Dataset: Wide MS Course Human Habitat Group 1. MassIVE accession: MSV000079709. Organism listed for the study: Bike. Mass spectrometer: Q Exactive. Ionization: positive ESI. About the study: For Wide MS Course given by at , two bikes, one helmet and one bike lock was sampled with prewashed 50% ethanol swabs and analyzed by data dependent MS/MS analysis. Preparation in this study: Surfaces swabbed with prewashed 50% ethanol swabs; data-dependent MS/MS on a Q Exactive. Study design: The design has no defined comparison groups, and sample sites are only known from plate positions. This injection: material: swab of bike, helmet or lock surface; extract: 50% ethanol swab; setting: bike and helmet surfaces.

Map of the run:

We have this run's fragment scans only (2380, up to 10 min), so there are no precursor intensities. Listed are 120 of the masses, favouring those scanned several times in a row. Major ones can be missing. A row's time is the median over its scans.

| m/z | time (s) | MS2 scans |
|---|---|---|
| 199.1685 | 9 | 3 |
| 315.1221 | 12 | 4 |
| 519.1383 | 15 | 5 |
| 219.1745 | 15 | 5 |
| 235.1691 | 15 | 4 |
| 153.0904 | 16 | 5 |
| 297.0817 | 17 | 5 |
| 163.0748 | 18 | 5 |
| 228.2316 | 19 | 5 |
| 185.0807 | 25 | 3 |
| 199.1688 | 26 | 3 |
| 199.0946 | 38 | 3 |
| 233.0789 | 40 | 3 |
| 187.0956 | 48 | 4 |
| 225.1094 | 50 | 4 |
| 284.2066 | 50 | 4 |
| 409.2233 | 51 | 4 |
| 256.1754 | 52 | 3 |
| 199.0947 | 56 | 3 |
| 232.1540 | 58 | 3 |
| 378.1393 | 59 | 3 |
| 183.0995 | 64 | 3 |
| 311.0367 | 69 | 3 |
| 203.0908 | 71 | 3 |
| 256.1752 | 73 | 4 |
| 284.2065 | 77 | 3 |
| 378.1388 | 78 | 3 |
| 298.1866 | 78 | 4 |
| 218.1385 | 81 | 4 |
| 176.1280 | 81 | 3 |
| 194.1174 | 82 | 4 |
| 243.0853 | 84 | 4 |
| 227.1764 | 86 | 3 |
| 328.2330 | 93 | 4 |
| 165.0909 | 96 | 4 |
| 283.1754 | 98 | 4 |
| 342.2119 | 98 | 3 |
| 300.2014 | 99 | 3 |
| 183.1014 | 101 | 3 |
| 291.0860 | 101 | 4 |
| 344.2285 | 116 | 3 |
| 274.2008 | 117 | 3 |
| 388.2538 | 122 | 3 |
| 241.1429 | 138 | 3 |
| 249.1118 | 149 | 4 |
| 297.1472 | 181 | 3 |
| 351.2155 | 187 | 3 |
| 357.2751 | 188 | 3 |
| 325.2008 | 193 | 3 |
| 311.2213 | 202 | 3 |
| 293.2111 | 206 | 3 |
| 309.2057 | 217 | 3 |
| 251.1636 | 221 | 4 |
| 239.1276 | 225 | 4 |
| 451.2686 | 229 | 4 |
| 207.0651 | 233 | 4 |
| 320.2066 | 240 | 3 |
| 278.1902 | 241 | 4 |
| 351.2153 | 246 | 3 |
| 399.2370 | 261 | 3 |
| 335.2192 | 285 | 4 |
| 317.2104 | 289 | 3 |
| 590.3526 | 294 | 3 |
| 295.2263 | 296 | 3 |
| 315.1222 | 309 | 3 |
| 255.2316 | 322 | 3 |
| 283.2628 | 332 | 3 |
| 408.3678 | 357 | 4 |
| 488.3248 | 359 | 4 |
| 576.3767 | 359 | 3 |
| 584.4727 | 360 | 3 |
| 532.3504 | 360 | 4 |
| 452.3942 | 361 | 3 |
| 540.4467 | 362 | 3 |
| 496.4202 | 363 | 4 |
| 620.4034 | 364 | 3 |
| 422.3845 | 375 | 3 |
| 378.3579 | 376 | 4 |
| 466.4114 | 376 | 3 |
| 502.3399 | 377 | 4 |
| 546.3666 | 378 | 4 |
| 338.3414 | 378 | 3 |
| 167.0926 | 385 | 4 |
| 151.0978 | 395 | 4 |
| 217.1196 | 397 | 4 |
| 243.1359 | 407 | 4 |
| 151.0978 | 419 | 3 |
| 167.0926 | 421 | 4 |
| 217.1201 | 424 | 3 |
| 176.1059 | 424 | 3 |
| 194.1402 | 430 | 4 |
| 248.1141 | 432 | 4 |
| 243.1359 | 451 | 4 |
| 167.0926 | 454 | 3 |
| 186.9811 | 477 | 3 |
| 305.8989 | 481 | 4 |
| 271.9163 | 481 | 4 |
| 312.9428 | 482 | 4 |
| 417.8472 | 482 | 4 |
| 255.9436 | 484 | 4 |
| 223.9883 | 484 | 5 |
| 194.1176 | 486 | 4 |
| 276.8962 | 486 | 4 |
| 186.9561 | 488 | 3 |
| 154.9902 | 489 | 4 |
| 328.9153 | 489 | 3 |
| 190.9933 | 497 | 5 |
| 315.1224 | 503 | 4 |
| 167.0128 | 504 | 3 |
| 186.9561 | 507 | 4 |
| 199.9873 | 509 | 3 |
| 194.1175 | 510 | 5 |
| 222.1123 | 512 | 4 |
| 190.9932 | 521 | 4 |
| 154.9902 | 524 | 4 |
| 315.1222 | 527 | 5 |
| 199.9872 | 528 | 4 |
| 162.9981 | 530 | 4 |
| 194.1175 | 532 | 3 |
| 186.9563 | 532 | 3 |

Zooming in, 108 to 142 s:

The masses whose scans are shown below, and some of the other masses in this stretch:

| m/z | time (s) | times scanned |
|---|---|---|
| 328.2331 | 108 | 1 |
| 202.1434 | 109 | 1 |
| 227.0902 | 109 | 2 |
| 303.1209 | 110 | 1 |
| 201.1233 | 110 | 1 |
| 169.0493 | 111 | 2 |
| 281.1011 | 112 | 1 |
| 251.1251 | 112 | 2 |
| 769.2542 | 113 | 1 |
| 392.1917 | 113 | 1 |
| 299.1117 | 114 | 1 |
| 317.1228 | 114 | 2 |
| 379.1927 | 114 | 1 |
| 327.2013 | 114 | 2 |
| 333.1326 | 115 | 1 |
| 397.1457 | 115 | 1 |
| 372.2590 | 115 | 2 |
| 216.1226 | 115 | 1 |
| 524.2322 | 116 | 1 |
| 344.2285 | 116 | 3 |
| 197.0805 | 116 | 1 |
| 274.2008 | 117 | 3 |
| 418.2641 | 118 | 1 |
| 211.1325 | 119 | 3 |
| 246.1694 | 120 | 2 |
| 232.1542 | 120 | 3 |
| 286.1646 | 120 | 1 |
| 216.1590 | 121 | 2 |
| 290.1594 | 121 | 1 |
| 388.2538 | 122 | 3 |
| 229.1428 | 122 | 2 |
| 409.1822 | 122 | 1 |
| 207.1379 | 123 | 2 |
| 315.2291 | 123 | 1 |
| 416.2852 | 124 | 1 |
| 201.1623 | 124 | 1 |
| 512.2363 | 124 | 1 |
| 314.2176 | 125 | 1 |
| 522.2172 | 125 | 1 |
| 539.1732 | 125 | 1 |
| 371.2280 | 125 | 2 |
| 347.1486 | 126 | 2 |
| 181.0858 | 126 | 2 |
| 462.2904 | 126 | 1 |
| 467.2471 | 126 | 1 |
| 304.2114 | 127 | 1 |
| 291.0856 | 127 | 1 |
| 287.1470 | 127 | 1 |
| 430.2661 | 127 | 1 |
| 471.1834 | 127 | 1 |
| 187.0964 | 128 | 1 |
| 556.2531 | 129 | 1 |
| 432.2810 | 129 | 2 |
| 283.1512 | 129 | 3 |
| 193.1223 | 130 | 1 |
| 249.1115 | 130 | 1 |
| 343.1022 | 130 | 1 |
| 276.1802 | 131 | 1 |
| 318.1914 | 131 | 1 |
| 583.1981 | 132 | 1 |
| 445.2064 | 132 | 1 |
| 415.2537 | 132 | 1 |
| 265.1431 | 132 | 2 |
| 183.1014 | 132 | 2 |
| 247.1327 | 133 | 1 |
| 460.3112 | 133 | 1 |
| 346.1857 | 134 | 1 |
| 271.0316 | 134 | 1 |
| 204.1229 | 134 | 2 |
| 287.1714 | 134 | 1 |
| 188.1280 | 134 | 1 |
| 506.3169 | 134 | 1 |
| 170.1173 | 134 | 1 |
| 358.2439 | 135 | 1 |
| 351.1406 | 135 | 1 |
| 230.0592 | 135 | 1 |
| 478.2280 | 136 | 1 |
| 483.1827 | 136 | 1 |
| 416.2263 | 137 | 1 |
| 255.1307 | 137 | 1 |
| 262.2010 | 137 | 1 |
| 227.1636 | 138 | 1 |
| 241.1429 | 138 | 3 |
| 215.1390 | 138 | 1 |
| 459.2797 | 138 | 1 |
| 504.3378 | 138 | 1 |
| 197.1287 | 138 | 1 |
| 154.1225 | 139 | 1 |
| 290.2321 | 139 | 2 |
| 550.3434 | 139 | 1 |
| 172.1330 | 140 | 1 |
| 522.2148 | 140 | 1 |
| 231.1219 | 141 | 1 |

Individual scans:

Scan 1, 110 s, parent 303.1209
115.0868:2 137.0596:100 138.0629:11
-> C17H19O5+; most likely C17H18O5 as [M+H]+. No structure assigned.
Peak formulas, by exact mass: 137.0596: C8H9O2+

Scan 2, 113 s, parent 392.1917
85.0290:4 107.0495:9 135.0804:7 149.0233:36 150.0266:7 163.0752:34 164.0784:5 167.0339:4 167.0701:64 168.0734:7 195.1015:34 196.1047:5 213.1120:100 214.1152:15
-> Tentatively Dihydrosyringin, COc1cc(CCCO)cc(OC)c1OC1OC(CO)C(O)C(O)C1O or a related isomer (C17H26O9, [M+NH4]+).
Peak formulas, by exact mass: 107.0495: C7H7O+; 135.0804: C9H11O+; 149.0233: C8H5O3+; 163.0752: C10H11O2+; 167.0701: C9H11O3+; 195.1015: C11H15O3+; 213.1120: C11H17O4+

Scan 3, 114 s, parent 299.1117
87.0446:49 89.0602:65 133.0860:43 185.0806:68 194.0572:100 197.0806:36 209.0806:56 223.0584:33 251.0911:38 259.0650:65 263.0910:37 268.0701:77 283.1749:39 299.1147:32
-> The ion is C14H19O7+.
Chance of each structure for C14H20O8 [M+H-H2O]+: COc1cc(OC2OC(CO)C(O)C2O)cc(OC)c1OC (in silico): 0.08; COc1cc(OC2OCC(O)C(O)C2O)cc(OC)c1OC (in silico): 0.04; other: 0.88
Peak formulas, by exact mass: 87.0446: C4H7O2+; 89.0602: C4H9O2+; 133.0860: C6H13O3+; 185.0806: C9H13O4+; 194.0572: C10H10O4+•; 197.0806: C10H13O4+; 209.0806: C11H13O4+ (C3H6O3 lost); 251.0911: C13H15O5+ (CH4O2 lost); 263.0910: C14H15O5+ (2 H2O lost); 299.1147: precursor

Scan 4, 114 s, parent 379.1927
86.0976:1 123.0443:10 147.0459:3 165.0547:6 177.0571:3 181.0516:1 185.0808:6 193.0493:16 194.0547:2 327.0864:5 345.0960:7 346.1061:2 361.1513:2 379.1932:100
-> Best ion formula, uncertain: C15H32NaO9+. Another ion of the same compound would help confirm this.

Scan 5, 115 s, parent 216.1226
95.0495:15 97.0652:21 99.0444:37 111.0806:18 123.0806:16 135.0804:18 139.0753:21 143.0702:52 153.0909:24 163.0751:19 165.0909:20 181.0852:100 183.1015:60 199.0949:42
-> C10H18NO4+; most likely C10H14O4 as [M+NH4]+. No structure assigned.
Chance of each structure for C10H14O4 [M+NH4]+: 1-(2-methyl-5-oxooxolan-2-yl)pentane-1,4-dione, CC(=O)CCC(=O)C1(C)CCC(=O)O1: 0.15; 5-methyl-5-[(5-oxooxolan-2-yl)methyl]oxolan-2-one, CC1(CC2CCC(=O)O2)CCC(=O)O1: 0.03; other: 0.82
Peak formulas, by exact mass: 95.0495: C6H7O+; 97.0652: C6H9O+; 99.0444: C5H7O2+; 111.0806: C7H11O+; 123.0806: C8H11O+ (C2H7NO3 lost); 135.0804: C9H11O+; 139.0753: C8H11O2+ (C2H7NO2 lost); 143.0702: C7H11O3+ (C3H7NO lost); 153.0909: C9H13O2+ (CH5NO2 lost); 163.0751: C10H11O2+ (2 H2O + NH3 lost)

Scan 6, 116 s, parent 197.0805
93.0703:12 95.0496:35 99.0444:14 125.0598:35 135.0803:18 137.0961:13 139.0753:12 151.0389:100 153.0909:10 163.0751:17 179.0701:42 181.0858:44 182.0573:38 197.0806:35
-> The ion is C10H13O4+.
Peak formulas, by exact mass: 93.0703: C7H9+; 95.0496: C6H7O+; 99.0444: C5H7O2+ (C5H6O2 lost); 125.0598: C7H9O2+ (C3H4O2 lost); 135.0803: C9H11O+ (CH2O3 lost); 139.0753: C8H11O2+ (C2H2O2 lost); 151.0389: C8H7O3+ (C2H6O lost); 153.0909: C9H13O2+ (CO2 lost); 179.0701: C10H11O3+ (H2O lost); 182.0573: C9H10O4+•; 197.0806: precursor

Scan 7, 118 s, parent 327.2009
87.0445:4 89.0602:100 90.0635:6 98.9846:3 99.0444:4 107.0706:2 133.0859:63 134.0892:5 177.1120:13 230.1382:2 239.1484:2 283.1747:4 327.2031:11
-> The ion is C14H31O8+.
Peak formulas, by exact mass: 89.0602: C4H9O2+; 99.0444: C5H7O2+; 133.0859: C6H13O3+; 177.1120: C8H17O4+; 327.2031: precursor

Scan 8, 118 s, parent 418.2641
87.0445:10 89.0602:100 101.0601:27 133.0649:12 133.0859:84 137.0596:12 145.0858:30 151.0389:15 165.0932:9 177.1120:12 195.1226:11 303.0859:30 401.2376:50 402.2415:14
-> C17H40NO10+; most likely C17H36O10 as [M+NH4]+. No structure assigned. Class: Glycerolipids.
Chance of each structure for C17H36O10 [M+NH4]+: OCCOCCOCCOCCOCCOCC(O)COCCOCCO (in silico): 0.08; OCCOCCOCCOCCOCC(O)COCCOCCOCCO (in silico): 0.07; other: 0.85
Peak formulas, by exact mass: 87.0445: C4H7O2+; 89.0602: C4H9O2+; 101.0601: C5H9O2+; 133.0649: C9H9O+; 133.0859: C6H13O3+; 137.0596: C8H9O2+; 145.0858: C7H13O3+; 151.0389: C8H7O3+; 177.1120: C8H17O4+; 195.1226: C8H19O5+; 401.2376: C17H37O10+ (NH3 lost)

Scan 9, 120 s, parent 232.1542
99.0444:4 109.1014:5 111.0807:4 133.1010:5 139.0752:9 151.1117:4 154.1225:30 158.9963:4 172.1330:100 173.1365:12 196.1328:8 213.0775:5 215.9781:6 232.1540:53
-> The ion is C11H22NO4+.
Peak formulas, by exact mass: 109.1014: C8H13+; 111.0807: C7H11O+; 133.1010: C10H13+; 139.0752: C8H11O2+; 151.1117: C10H15O+; 154.1225: C9H16NO+ (C2H6O3 lost); 172.1330: C9H18NO2+ (C2H4O2 lost); 196.1328: C11H18NO2+ (2 H2O lost); 232.1540: precursor

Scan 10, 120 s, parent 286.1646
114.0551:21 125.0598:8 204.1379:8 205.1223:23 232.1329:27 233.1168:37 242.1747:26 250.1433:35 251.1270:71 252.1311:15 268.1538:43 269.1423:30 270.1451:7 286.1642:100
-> The ion is C14H24NO5+.
Peak formulas, by exact mass: 114.0551: C5H8NO2+; 125.0598: C7H9O2+; 204.1379: C13H18NO+; 205.1223: C13H17O2+; 232.1329: C14H18NO2+ (3 H2O lost); 233.1168: C14H17O3+ (2 H2O + NH3 lost); 242.1747: C13H24NO3+ (CO2 lost); 250.1433: C14H20NO3+ (2 H2O lost); 268.1538: C14H22NO4+ (H2O lost); 286.1642: precursor

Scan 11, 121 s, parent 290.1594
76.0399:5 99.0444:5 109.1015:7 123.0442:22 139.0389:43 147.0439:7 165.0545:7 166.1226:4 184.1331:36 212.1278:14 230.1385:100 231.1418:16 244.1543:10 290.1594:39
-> C13H24NO6+; most likely C13H23NO6 as [M+H]+. No structure assigned.
Peak formulas, by exact mass: 76.0399: C2H6NO2+; 99.0444: C5H7O2+; 109.1015: C8H13+; 123.0442: C7H7O2+; 139.0389: C7H7O3+; 147.0439: C9H7O2+; 166.1226: C10H16NO+; 184.1331: C10H18NO2+; 212.1278: C11H18NO3+ (C2H6O3 lost); 230.1385: C11H20NO4+ (C2H4O2 lost); 244.1543: C12H22NO4+ (CH2O2 lost); 290.1594: precursor

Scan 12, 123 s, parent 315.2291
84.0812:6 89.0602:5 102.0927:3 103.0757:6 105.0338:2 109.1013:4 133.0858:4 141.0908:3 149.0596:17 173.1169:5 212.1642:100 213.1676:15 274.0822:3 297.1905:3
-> Low-mass fragments fit 103.0757 C5H11O2+, 84.0812 C5H10N+.

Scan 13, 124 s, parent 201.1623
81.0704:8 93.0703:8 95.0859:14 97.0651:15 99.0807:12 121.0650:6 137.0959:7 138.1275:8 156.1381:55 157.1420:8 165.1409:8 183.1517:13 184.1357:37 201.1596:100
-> C10H21N2O2+; most likely C10H20N2O2 as [M+H]+. No structure assigned.
Peak formulas, by exact mass: 81.0704: C6H9+; 93.0703: C7H9+; 95.0859: C7H11+; 97.0651: C6H9O+; 99.0807: C6H11O+; 137.0959: C9H13O+; 138.1275: C9H16N+ (CH5NO2 lost); 156.1381: C9H18NO+ (CH3NO lost); 201.1596: precursor

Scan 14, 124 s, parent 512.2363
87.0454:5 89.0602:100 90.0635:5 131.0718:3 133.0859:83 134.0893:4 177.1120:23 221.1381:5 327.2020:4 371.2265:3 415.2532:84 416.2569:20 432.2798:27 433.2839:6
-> Likely O=S(=O)(O)OCCOCCOCCOCCOCCOCCOCCOCCOCCO (C18H38O13S, [M+NH4]+).
Chance of each structure for C18H38O13S [M+NH4]+: O=S(=O)(O)OCCOCCOCCOCCOCCOCCOCCOCCOCCO: 0.71; other: 0.29
Peak formulas, by exact mass: 89.0602: C4H9O2+; 133.0859: C6H13O3+; 177.1120: C8H17O4+; 221.1381: C10H21O5+; 327.2020: C14H31O8+; 415.2532: C18H39O10+ (H3NO3S lost)

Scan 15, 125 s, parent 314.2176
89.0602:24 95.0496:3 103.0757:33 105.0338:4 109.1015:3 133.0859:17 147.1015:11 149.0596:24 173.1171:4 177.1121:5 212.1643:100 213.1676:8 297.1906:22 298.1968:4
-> The ion is C13H32NO7+.
Peak formulas, by exact mass: 89.0602: C4H9O2+; 103.0757: C5H11O2+; 105.0338: C7H5O+; 133.0859: C6H13O3+; 147.1015: C7H15O3+; 149.0596: C9H9O2+; 212.1643: C12H22NO2+; 297.1906: C13H29O7+ (NH3 lost)

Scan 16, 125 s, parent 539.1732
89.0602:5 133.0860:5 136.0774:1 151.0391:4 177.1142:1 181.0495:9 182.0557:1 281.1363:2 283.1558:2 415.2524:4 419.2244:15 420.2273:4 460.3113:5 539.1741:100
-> Comes out with scan 14, and the two masses fit one molecule, C18H38O13S, as [M+NH4]+ there and [M+2Na-H]+ here. Going by this scan only: Low-mass fragments fit 133.0860 C6H13O3+, 89.0602 C4H9O2+. Often a marker: 133.0860 (polyethylene glycol unit), 89.0602 (polyethylene glycol unit); isomers are possible.

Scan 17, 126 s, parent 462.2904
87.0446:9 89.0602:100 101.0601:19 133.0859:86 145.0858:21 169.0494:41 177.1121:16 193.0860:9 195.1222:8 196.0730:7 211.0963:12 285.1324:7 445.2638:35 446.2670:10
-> C19H44NO11+; most likely C19H40O11 as [M+NH4]+. No structure assigned.
Peak formulas, by exact mass: 87.0446: C4H7O2+; 89.0602: C4H9O2+; 101.0601: C5H9O2+; 133.0859: C6H13O3+; 145.0858: C7H13O3+; 169.0494: C8H9O4+; 177.1121: C8H17O4+; 193.0860: C11H13O3+; 195.1222: C8H19O5+; 211.0963: C11H15O4+; 445.2638: C19H41O11+ (NH3 lost)

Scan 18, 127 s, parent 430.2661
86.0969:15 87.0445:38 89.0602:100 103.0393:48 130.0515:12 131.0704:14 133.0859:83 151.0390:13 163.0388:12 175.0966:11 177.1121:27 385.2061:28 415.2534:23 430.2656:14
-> C18H40NO10+; most likely C18H36O10 as [M+NH4]+. No structure assigned.
Peak formulas, by exact mass: 87.0445: C4H7O2+; 89.0602: C4H9O2+; 103.0393: C4H7O3+; 131.0704: C6H11O3+; 133.0859: C6H13O3+; 151.0390: C8H7O3+; 163.0388: C9H7O3+; 175.0966: C8H15O4+; 177.1121: C8H17O4+; 385.2061: C16H33O10+ (C2H7N lost); 430.2656: precursor

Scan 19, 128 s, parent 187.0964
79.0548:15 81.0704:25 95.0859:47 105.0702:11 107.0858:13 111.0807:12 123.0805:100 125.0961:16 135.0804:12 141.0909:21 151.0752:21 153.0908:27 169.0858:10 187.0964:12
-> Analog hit: Azelaic acid | O=C(O)CCCCCCCC(=O)O | [M+H]+ | delta -2.0157 | -H2. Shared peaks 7, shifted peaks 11. Formula C9H14O4, [M+H]+. The formula is firmer than the structure.
Peak formulas, by exact mass: 79.0548: C6H7+; 81.0704: C6H9+; 95.0859: C7H11+ (C2H4O4 lost); 105.0702: C8H9+; 107.0858: C8H11+ (CH4O4 lost); 111.0807: C7H11O+ (C2H4O3 lost); 123.0805: C8H11O+ (CH2O2 + H2O lost); 125.0961: C8H13O+ (CH2O3 lost); 141.0909: C8H13O2+ (CH2O2 lost); 151.0752: C9H11O2+ (2 H2O lost); 169.0858: C9H13O3+ (H2O lost); 187.0964: precursor

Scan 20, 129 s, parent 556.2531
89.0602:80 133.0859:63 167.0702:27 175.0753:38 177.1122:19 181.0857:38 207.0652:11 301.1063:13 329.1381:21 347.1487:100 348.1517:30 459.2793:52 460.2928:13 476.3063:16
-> Low-mass fragments fit 133.0859 C6H13O3+, 89.0602 C4H9O2+. Often a marker: 133.0859 (polyethylene glycol unit), 89.0602 (polyethylene glycol unit); isomers are possible.

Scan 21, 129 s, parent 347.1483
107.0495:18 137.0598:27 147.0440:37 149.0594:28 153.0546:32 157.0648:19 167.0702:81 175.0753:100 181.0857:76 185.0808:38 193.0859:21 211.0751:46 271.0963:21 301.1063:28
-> The ion is C19H23O6+.
Peak formulas, by exact mass: 107.0495: C7H7O+; 137.0598: C8H9O2+; 147.0440: C9H7O2+; 149.0594: C9H9O2+; 153.0546: C8H9O3+; 157.0648: C11H9O+; 167.0702: C9H11O3+; 175.0753: C11H11O2+; 181.0857: C10H13O3+; 185.0808: C9H13O4+; 193.0859: C11H13O3+; 211.0751: C14H11O2+; 271.0963: C16H15O4+ (C3H8O2 lost)

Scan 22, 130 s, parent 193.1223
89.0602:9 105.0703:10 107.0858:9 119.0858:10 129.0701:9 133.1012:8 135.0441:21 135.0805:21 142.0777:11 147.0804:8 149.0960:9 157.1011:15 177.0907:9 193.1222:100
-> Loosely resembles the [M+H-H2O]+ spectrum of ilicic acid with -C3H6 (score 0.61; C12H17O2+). Precursor loses 2 H2O to 157.1011, C2H6O to 147.0804, C2H4O2 to 133.1012. Low-mass fragments fit 149.0960 C10H13O+, 135.0805 C9H11O+, 133.1012 C10H13+, 119.0858 C9H11+, 107.0858 C8H11+, 105.0703 C8H9+, 89.0602 C4H9O2+. Often a marker: 89.0602 (polyethylene glycol unit); isomers are possible.

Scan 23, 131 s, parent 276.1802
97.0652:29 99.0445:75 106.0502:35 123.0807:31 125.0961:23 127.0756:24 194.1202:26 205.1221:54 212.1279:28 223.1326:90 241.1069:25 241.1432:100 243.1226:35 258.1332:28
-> The ion is C13H26NO5+.
Peak formulas, by exact mass: 97.0652: C6H9O+; 99.0445: C5H7O2+; 123.0807: C8H11O+; 125.0961: C8H13O+; 127.0756: C7H11O2+; 205.1221: C13H17O2+; 212.1279: C11H18NO3+; 223.1326: C13H19O3+ (2 H2O + NH3 lost); 241.1432: C13H21O4+ (H2O + NH3 lost)

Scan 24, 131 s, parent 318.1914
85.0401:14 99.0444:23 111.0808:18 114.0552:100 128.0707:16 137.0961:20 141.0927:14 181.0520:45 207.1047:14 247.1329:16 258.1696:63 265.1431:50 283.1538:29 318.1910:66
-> Best ion formula, uncertain: C15H28NO6+. Another ion of the same compound would help confirm this.
Peak formulas, by exact mass: 99.0444: C5H7O2+; 111.0808: C7H11O+; 137.0961: C9H13O+; 247.1329: C15H19O3+; 258.1696: C13H24NO4+ (C2H4O2 lost); 265.1431: C15H21O4+ (2 H2O + NH3 lost); 283.1538: C15H23O5+ (H2O + NH3 lost); 318.1910: precursor

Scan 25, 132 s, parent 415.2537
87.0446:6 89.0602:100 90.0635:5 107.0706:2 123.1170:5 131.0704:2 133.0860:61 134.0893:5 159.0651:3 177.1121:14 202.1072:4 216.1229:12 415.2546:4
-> C18H38O10, [M+H]+: Nonaethylene glycol or an isomer (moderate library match). OCCOCCOCCOCCOCCOCCOCCOCCOCCO.
Peak formulas, by exact mass: 87.0446: C4H7O2+; 89.0602: C4H9O2+; 107.0706: C4H11O3+; 131.0704: C6H11O3+; 133.0860: C6H13O3+; 177.1121: C8H17O4+; 415.2546: precursor

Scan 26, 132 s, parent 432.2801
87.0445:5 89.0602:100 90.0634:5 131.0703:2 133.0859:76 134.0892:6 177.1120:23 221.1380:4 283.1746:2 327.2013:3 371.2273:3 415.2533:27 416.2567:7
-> Elutes with scan 25, and the two masses fit one molecule, C18H38O10, as [M+H]+ there and [M+NH4]+ here. Likely Nonaethylene glycol, OCCOCCOCCOCCOCCOCCOCCOCCOCCO (C18H38O10, [M+NH4]+).
Chance of each structure for C18H38O10 [M+NH4]+: Nonaethylene glycol, OCCOCCOCCOCCOCCOCCOCCOCCOCCO: 0.88; other: 0.12
Peak formulas, by exact mass: 87.0445: C4H7O2+; 89.0602: C4H9O2+; 133.0859: C6H13O3+; 177.1120: C8H17O4+; 221.1380: C10H21O5+; 415.2533: C18H39O10+ (NH3 lost)

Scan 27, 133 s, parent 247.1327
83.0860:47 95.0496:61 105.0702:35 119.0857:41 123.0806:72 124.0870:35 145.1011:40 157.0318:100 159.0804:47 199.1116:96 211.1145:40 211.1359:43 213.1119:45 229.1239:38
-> Precursor loses H2O to 229.1239. Low-mass fragments fit 145.1011 C11H13+, 124.0870 C6H10N3+, 123.0806 C8H11O+, 119.0857 C9H11+, 105.0702 C8H9+, 95.0496 C6H7O+, 83.0860 C6H11+.

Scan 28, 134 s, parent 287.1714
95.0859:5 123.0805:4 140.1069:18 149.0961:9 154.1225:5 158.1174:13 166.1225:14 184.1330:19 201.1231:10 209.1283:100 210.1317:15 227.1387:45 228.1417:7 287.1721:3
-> Best ion formula, uncertain: C12H23N4O4+. The call may need more than this one scan.
Peak formulas, by exact mass: 95.0859: C7H11+; 123.0805: C8H11O+; 140.1069: C8H14NO+; 149.0961: C10H13O+; 154.1225: C9H16NO+; 158.1174: C8H16NO2+; 166.1225: C10H16NO+; 184.1330: C10H18NO2+; 201.1231: C9H17N2O3+ (C3H6N2O lost); 209.1283: C11H17N2O2+ (CH6N2O2 lost); 227.1387: C11H19N2O3+ (CH4N2O lost); 287.1721: precursor

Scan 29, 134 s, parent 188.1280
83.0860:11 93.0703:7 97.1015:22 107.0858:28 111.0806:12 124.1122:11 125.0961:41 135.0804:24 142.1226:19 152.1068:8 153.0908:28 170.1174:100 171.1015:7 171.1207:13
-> [M+H]+ of C9H17NO3; best candidate, uncertain: 9-amino-9-oxononanoic acid, NC(=O)CCCCCCCC(=O)O. Class: Fatty Acyls.
Chance of each structure for C9H17NO3 [M+H]+: 9-amino-9-oxononanoic acid, NC(=O)CCCCCCCC(=O)O: 0.53; 8-amino-7-oxononanoic acid, CC(N)C(=O)CCCCCC(=O)O: 0.07; 8-amino-2-methyl-8-oxooctanoic acid, CC(CCCCCC(N)=O)C(=O)O: 0.05; other: 0.35
Peak formulas, by exact mass: 83.0860: C6H11+; 93.0703: C7H9+; 97.1015: C7H13+ (C2H5NO3 lost); 107.0858: C8H11+; 111.0806: C7H11O+ (C2H7NO2 lost); 124.1122: C8H14N+ (CH2O2 + H2O lost); 125.0961: C8H13O+ (CH5NO2 lost); 135.0804: C9H11O+ (2 H2O + NH3 lost); 142.1226: C8H16NO+ (CH2O2 lost); 152.1068: C9H14NO+ (2 H2O lost); 153.0908: C9H13O2+ (H2O + NH3 lost); 170.1174: C9H16NO2+ (H2O lost); 171.1015: C9H15O3+ (NH3 lost)

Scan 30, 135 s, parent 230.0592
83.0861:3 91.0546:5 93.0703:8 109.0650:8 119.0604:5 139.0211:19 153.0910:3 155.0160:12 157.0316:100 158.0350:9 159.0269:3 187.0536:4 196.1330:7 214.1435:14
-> [M+H]+ of C8H11N3O3S; best candidate, uncertain: [(4-methylphenyl)sulfonylamino]urea, Cc1ccc(S(=O)(=O)NNC(N)=O)cc1.
Chance of each structure for C8H11N3O3S [M+H]+: [(4-methylphenyl)sulfonylamino]urea, Cc1ccc(S(=O)(=O)NNC(N)=O)cc1: 0.52; 1-amino-1-(4-methylphenyl)sulfonylurea, Cc1ccc(S(=O)(=O)N(N)C(N)=O)cc1: 0.04; other: 0.44
Peak formulas, by exact mass: 91.0546: C7H7+; 93.0703: C7H9+; 109.0650: C7H9O+; 119.0604: C7H7N2+; 139.0211: C7H7OS+ (CH5N3O2 lost); 155.0160: C7H7O2S+ (CH5N3O lost); 157.0316: C7H9O2S+ (CH3N3O lost)

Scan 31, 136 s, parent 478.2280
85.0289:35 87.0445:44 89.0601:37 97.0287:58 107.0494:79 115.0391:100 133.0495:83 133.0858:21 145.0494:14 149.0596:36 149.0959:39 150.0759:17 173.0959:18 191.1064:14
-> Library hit: CC(CCc1ccc(O)cc1)OC1OC(COC2OCC(O)(CO)C2O)C(O)C(O)C1O; C21H32O11; [M+NH4]+. Isomers are not excluded.
Peak formulas, by exact mass: 85.0289: C4H5O2+; 87.0445: C4H7O2+; 97.0287: C5H5O2+; 107.0494: C7H7O+; 115.0391: C5H7O3+; 133.0495: C5H9O4+; 145.0494: C6H9O4+; 149.0596: C9H9O2+; 149.0959: C10H13O+; 150.0759: C5H12NO4+; 173.0959: C12H13O+; 191.1064: C12H15O2+

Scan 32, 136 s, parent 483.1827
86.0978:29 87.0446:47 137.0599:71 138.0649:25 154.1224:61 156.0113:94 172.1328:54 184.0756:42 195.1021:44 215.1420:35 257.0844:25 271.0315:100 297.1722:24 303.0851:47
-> Elutes with scan 31, and the two masses fit one molecule, C21H32O11, as [M+NH4]+ there and [M+Na]+ here. From this scan alone: Low-mass fragments fit 87.0446 C4H7O2+.

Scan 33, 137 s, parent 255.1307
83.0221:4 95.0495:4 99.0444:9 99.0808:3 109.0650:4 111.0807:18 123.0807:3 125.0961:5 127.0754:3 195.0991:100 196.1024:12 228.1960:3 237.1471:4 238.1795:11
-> Low-mass fragments fit 111.0807 C7H11O+, 99.0444 C5H7O2+.

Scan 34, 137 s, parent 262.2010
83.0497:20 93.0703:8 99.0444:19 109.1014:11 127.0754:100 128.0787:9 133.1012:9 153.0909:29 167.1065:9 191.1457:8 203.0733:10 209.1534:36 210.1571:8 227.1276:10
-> C13H28NO4+; most likely C13H24O4 as [M+NH4]+. No structure assigned.
Peak formulas, by exact mass: 83.0497: C5H7O+; 93.0703: C7H9+; 99.0444: C5H7O2+; 109.1014: C8H13+; 127.0754: C7H11O2+; 133.1012: C10H13+; 167.1065: C10H15O2+; 209.1534: C13H21O2+ (2 H2O + NH3 lost)

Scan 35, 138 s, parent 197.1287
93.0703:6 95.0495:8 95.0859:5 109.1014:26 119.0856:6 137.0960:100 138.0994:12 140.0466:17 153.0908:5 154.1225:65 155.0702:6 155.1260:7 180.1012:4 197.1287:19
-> C10H17N2O2+; most likely C10H16N2O2 as [M+H]+. No structure assigned.
Peak formulas, by exact mass: 93.0703: C7H9+; 95.0495: C6H7O+; 95.0859: C7H11+; 109.1014: C8H13+ (C2H4N2O2 lost); 119.0856: C9H11+ (CH6N2O2 lost); 137.0960: C9H13O+ (CH4N2O lost); 153.0908: C9H13O2+ (CH4N2 lost); 154.1225: C9H16NO+ (HNCO lost); 197.1287: precursor

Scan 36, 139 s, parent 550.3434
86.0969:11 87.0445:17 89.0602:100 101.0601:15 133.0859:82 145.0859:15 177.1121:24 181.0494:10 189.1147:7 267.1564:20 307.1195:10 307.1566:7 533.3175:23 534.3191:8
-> Tentatively OCCOCCOCCOCC(COCCOCCO)(COCCOCCO)COCCOCCO or a related isomer (C23H48O13, [M+NH4]+).
Peak formulas, by exact mass: 87.0445: C4H7O2+; 89.0602: C4H9O2+; 101.0601: C5H9O2+; 133.0859: C6H13O3+; 145.0859: C7H13O3+; 177.1121: C8H17O4+; 181.0494: C9H9O4+; 533.3175: C23H49O13+ (NH3 lost)

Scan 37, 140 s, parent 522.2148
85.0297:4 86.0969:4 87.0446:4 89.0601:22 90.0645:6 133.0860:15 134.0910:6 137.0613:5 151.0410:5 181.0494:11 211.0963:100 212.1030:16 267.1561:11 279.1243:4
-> Best ion formula, uncertain: C22H36NO13+.
Peak formulas, by exact mass: 87.0446: C4H7O2+; 89.0601: C4H9O2+; 133.0860: C6H13O3+; 181.0494: C9H9O4+; 211.0963: C11H15O4+

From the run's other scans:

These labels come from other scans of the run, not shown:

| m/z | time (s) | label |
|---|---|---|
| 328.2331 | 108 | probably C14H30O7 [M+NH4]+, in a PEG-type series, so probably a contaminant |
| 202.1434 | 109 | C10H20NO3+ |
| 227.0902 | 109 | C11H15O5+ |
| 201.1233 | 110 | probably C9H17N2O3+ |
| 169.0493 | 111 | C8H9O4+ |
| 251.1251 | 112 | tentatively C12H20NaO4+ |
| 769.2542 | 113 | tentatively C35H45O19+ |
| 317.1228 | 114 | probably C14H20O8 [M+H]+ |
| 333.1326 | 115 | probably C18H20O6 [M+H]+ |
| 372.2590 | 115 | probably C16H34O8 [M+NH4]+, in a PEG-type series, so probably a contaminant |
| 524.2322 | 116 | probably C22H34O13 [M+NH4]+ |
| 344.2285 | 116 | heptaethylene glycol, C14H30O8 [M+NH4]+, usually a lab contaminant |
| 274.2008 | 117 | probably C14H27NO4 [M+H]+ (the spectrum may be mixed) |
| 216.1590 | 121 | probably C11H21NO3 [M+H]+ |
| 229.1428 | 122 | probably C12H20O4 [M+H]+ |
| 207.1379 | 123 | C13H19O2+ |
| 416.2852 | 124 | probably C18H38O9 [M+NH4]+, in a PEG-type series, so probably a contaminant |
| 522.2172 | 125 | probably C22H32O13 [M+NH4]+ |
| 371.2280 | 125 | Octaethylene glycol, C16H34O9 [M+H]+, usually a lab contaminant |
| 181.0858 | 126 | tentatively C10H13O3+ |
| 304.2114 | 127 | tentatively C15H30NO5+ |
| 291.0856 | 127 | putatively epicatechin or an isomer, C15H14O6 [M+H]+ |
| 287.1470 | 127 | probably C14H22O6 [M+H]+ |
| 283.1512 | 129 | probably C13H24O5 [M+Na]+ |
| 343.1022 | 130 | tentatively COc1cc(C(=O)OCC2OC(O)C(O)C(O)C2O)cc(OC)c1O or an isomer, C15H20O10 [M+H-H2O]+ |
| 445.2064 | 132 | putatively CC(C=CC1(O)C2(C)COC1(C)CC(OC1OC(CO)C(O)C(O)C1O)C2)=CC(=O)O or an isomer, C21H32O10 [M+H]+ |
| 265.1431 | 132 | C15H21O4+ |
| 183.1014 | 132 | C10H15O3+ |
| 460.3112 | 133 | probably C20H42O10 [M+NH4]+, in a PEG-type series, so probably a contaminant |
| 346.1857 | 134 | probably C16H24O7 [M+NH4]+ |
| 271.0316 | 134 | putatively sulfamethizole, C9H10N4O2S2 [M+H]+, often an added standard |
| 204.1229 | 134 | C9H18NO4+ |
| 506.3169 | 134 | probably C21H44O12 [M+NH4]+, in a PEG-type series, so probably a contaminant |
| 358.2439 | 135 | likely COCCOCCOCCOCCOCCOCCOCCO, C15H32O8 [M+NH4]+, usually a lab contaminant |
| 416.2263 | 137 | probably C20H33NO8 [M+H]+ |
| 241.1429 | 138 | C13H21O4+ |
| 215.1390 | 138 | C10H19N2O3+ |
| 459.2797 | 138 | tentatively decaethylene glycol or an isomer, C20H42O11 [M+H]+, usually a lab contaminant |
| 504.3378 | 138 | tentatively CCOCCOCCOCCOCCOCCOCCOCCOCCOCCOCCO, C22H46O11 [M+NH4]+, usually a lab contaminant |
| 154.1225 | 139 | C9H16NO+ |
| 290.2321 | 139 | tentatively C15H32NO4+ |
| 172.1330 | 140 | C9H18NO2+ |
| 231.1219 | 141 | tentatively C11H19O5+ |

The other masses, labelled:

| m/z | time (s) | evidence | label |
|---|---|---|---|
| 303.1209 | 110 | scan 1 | probably C17H18O5 [M+H]+ |
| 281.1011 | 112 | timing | probably [M+H-2H2O]+ of the molecule that gives 317.1228 (C14H20O8) |
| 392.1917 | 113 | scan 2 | tentatively Dihydrosyringin or an isomer, C17H26O9 [M+NH4]+ |
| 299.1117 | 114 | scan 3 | C14H19O7+ |
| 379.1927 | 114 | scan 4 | tentatively C15H32NaO9+ |
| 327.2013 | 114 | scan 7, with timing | probably [M+H]+ of the molecule that gives 344.2285 (heptaethylene glycol), usually a lab contaminant |
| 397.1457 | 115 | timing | probably [M+Na]+ of the molecule that gives 392.1917 (tentatively Dihydrosyringin or an isomer) |
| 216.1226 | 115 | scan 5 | probably C10H14O4 [M+NH4]+ |
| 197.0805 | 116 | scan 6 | C10H13O4+ |
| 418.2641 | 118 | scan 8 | probably C17H36O10 [M+NH4]+, in a PEG-type series, so probably a contaminant |
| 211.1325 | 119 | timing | probably [M+H-H2O]+ of the molecule that gives 229.1428 (C12H20O4) |
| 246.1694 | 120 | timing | probably [M+NH4]+ of the molecule that gives 229.1428 (C12H20O4) |
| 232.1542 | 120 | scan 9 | C11H22NO4+ |
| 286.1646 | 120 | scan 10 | C14H24NO5+ |
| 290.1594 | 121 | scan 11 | probably C13H23NO6 [M+H]+ |
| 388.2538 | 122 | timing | probably [M+NH4]+ of the molecule that gives 371.2280 (Octaethylene glycol), usually a lab contaminant |
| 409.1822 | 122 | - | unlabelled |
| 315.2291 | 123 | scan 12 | unlabelled |
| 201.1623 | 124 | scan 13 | probably C10H20N2O2 [M+H]+ |
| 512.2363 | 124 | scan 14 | likely O=S(=O)(O)OCCOCCOCCOCCOCCOCCOCCOCCOCCO, C18H38O13S [M+NH4]+, usually a lab contaminant |
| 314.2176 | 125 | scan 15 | C13H32NO7+ |
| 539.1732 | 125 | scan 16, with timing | probably [M+2Na-H]+ of the molecule that gives 512.2363 (likely O=S(=O)(O)OCCOCCOCCOCCOCCOCCOCCOCCOCCO), usually a lab contaminant |
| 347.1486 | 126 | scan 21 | C19H23O6+ |
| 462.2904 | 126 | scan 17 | probably C19H40O11 [M+NH4]+, in a PEG-type series, so probably a contaminant |
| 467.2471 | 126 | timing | probably [M+Na]+ of the molecule that gives 462.2904 (C19H40O11), in a PEG-type series, so probably a contaminant |
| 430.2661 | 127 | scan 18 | probably C18H36O10 [M+NH4]+ |
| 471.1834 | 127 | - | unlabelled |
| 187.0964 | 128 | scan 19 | probably C9H14O4 [M+H]+ |
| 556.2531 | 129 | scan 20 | unlabelled |
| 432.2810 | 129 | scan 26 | likely Nonaethylene glycol, C18H38O10 [M+NH4]+, usually a lab contaminant |
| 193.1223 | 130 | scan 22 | unlabelled |
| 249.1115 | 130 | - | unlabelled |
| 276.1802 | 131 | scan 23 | C13H26NO5+ |
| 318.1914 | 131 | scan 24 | tentatively C15H28NO6+ |
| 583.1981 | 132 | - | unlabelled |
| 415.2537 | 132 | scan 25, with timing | probably [M+H]+ of the molecule that gives 432.2810 (likely Nonaethylene glycol), usually a lab contaminant |
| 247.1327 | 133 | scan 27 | unlabelled |
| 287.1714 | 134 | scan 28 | tentatively C12H23N4O4+ |
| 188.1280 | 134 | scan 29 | tentatively 9-amino-9-oxononanoic acid, C9H17NO3 [M+H]+ |
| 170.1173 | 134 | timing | probably [M+H-H2O]+ of the molecule that gives 188.1280 (tentatively 9-amino-9-oxononanoic acid) |
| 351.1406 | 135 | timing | probably [M+Na]+ of the molecule that gives 346.1857 (C16H24O7) |
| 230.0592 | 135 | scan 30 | tentatively [(4-methylphenyl)sulfonylamino]urea, C8H11N3O3S [M+H]+ |
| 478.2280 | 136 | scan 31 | putatively CC(CCc1ccc(O)cc1)OC1OC(COC2OCC(O)(CO)C2O)C(O)C(O)C1O or an isomer, C21H32O11 [M+NH4]+ |
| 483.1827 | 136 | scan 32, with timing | probably [M+Na]+ of the molecule that gives 478.2280 (C21H32O11) |
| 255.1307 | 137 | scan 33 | unlabelled |
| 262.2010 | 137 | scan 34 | probably C13H24O4 [M+NH4]+ |
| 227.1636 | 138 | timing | probably [M+H-H2O]+ of the molecule that gives 262.2010 (C13H24O4) |
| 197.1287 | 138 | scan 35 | probably C10H16N2O2 [M+H]+ |
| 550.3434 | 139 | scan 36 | tentatively OCCOCCOCCOCC(COCCOCCO)(COCCOCCO)COCCOCCO or an isomer, C23H48O13 [M+NH4]+, usually a lab contaminant |
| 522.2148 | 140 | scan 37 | tentatively C22H36NO13+ |

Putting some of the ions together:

- At 113 s, 2 masses probably come from one molecule, tentatively Dihydrosyringin or an isomer (C17H26O9): 392.1917 [M+NH4]+ and 397.1457 [M+Na]+.
- At 114 s, 2 masses probably come from one molecule, C14H20O8: 317.1228 [M+H]+ and 281.1011 [M+H-2H2O]+.
- At 116 s, 2 masses probably come from one molecule, heptaethylene glycol (C14H30O8), usually a lab contaminant: 344.2285 [M+NH4]+ and 327.2013 [M+H]+.
- At 122 s, 3 masses probably come from one molecule, C12H20O4: 229.1428 [M+H]+, 246.1694 [M+NH4]+ and 211.1325 [M+H-H2O]+.
- At 124 s, 2 masses probably come from one molecule, likely O=S(=O)(O)OCCOCCOCCOCCOCCOCCOCCOCCOCCO (C18H38O13S), usually a lab contaminant: 512.2363 [M+NH4]+ and 539.1732 [M+2Na-H]+.
- At 125 s, 2 masses probably come from one molecule, Octaethylene glycol (C16H34O9), usually a lab contaminant: 371.2280 [M+H]+ and 388.2538 [M+NH4]+.
- At 126 s, 2 masses probably come from one molecule, C19H40O11, in a PEG-type series, so probably a contaminant: 462.2904 [M+NH4]+ and 467.2471 [M+Na]+.
- At 129 s, 2 masses probably come from one molecule, likely Nonaethylene glycol (C18H38O10), usually a lab contaminant: 432.2810 [M+NH4]+ and 415.2537 [M+H]+.
- At 134 s, 2 masses probably come from one molecule, C16H24O7: 346.1857 [M+NH4]+ and 351.1406 [M+Na]+.
- At 134 s, 2 masses probably come from one molecule, tentatively 9-amino-9-oxononanoic acid (C9H17NO3): 188.1280 [M+H]+ and 170.1173 [M+H-H2O]+.
- At 136 s, 2 masses probably come from one molecule, putatively CC(CCc1ccc(O)cc1)OC1OC(COC2OCC(O)(CO)C2O)C(O)C(O)C1O or an isomer (C21H32O11): 478.2280 [M+NH4]+ and 483.1827 [M+Na]+.
- At 137 s, 2 masses probably come from one molecule, C13H24O4: 262.2010 [M+NH4]+ and 227.1636 [M+H-H2O]+.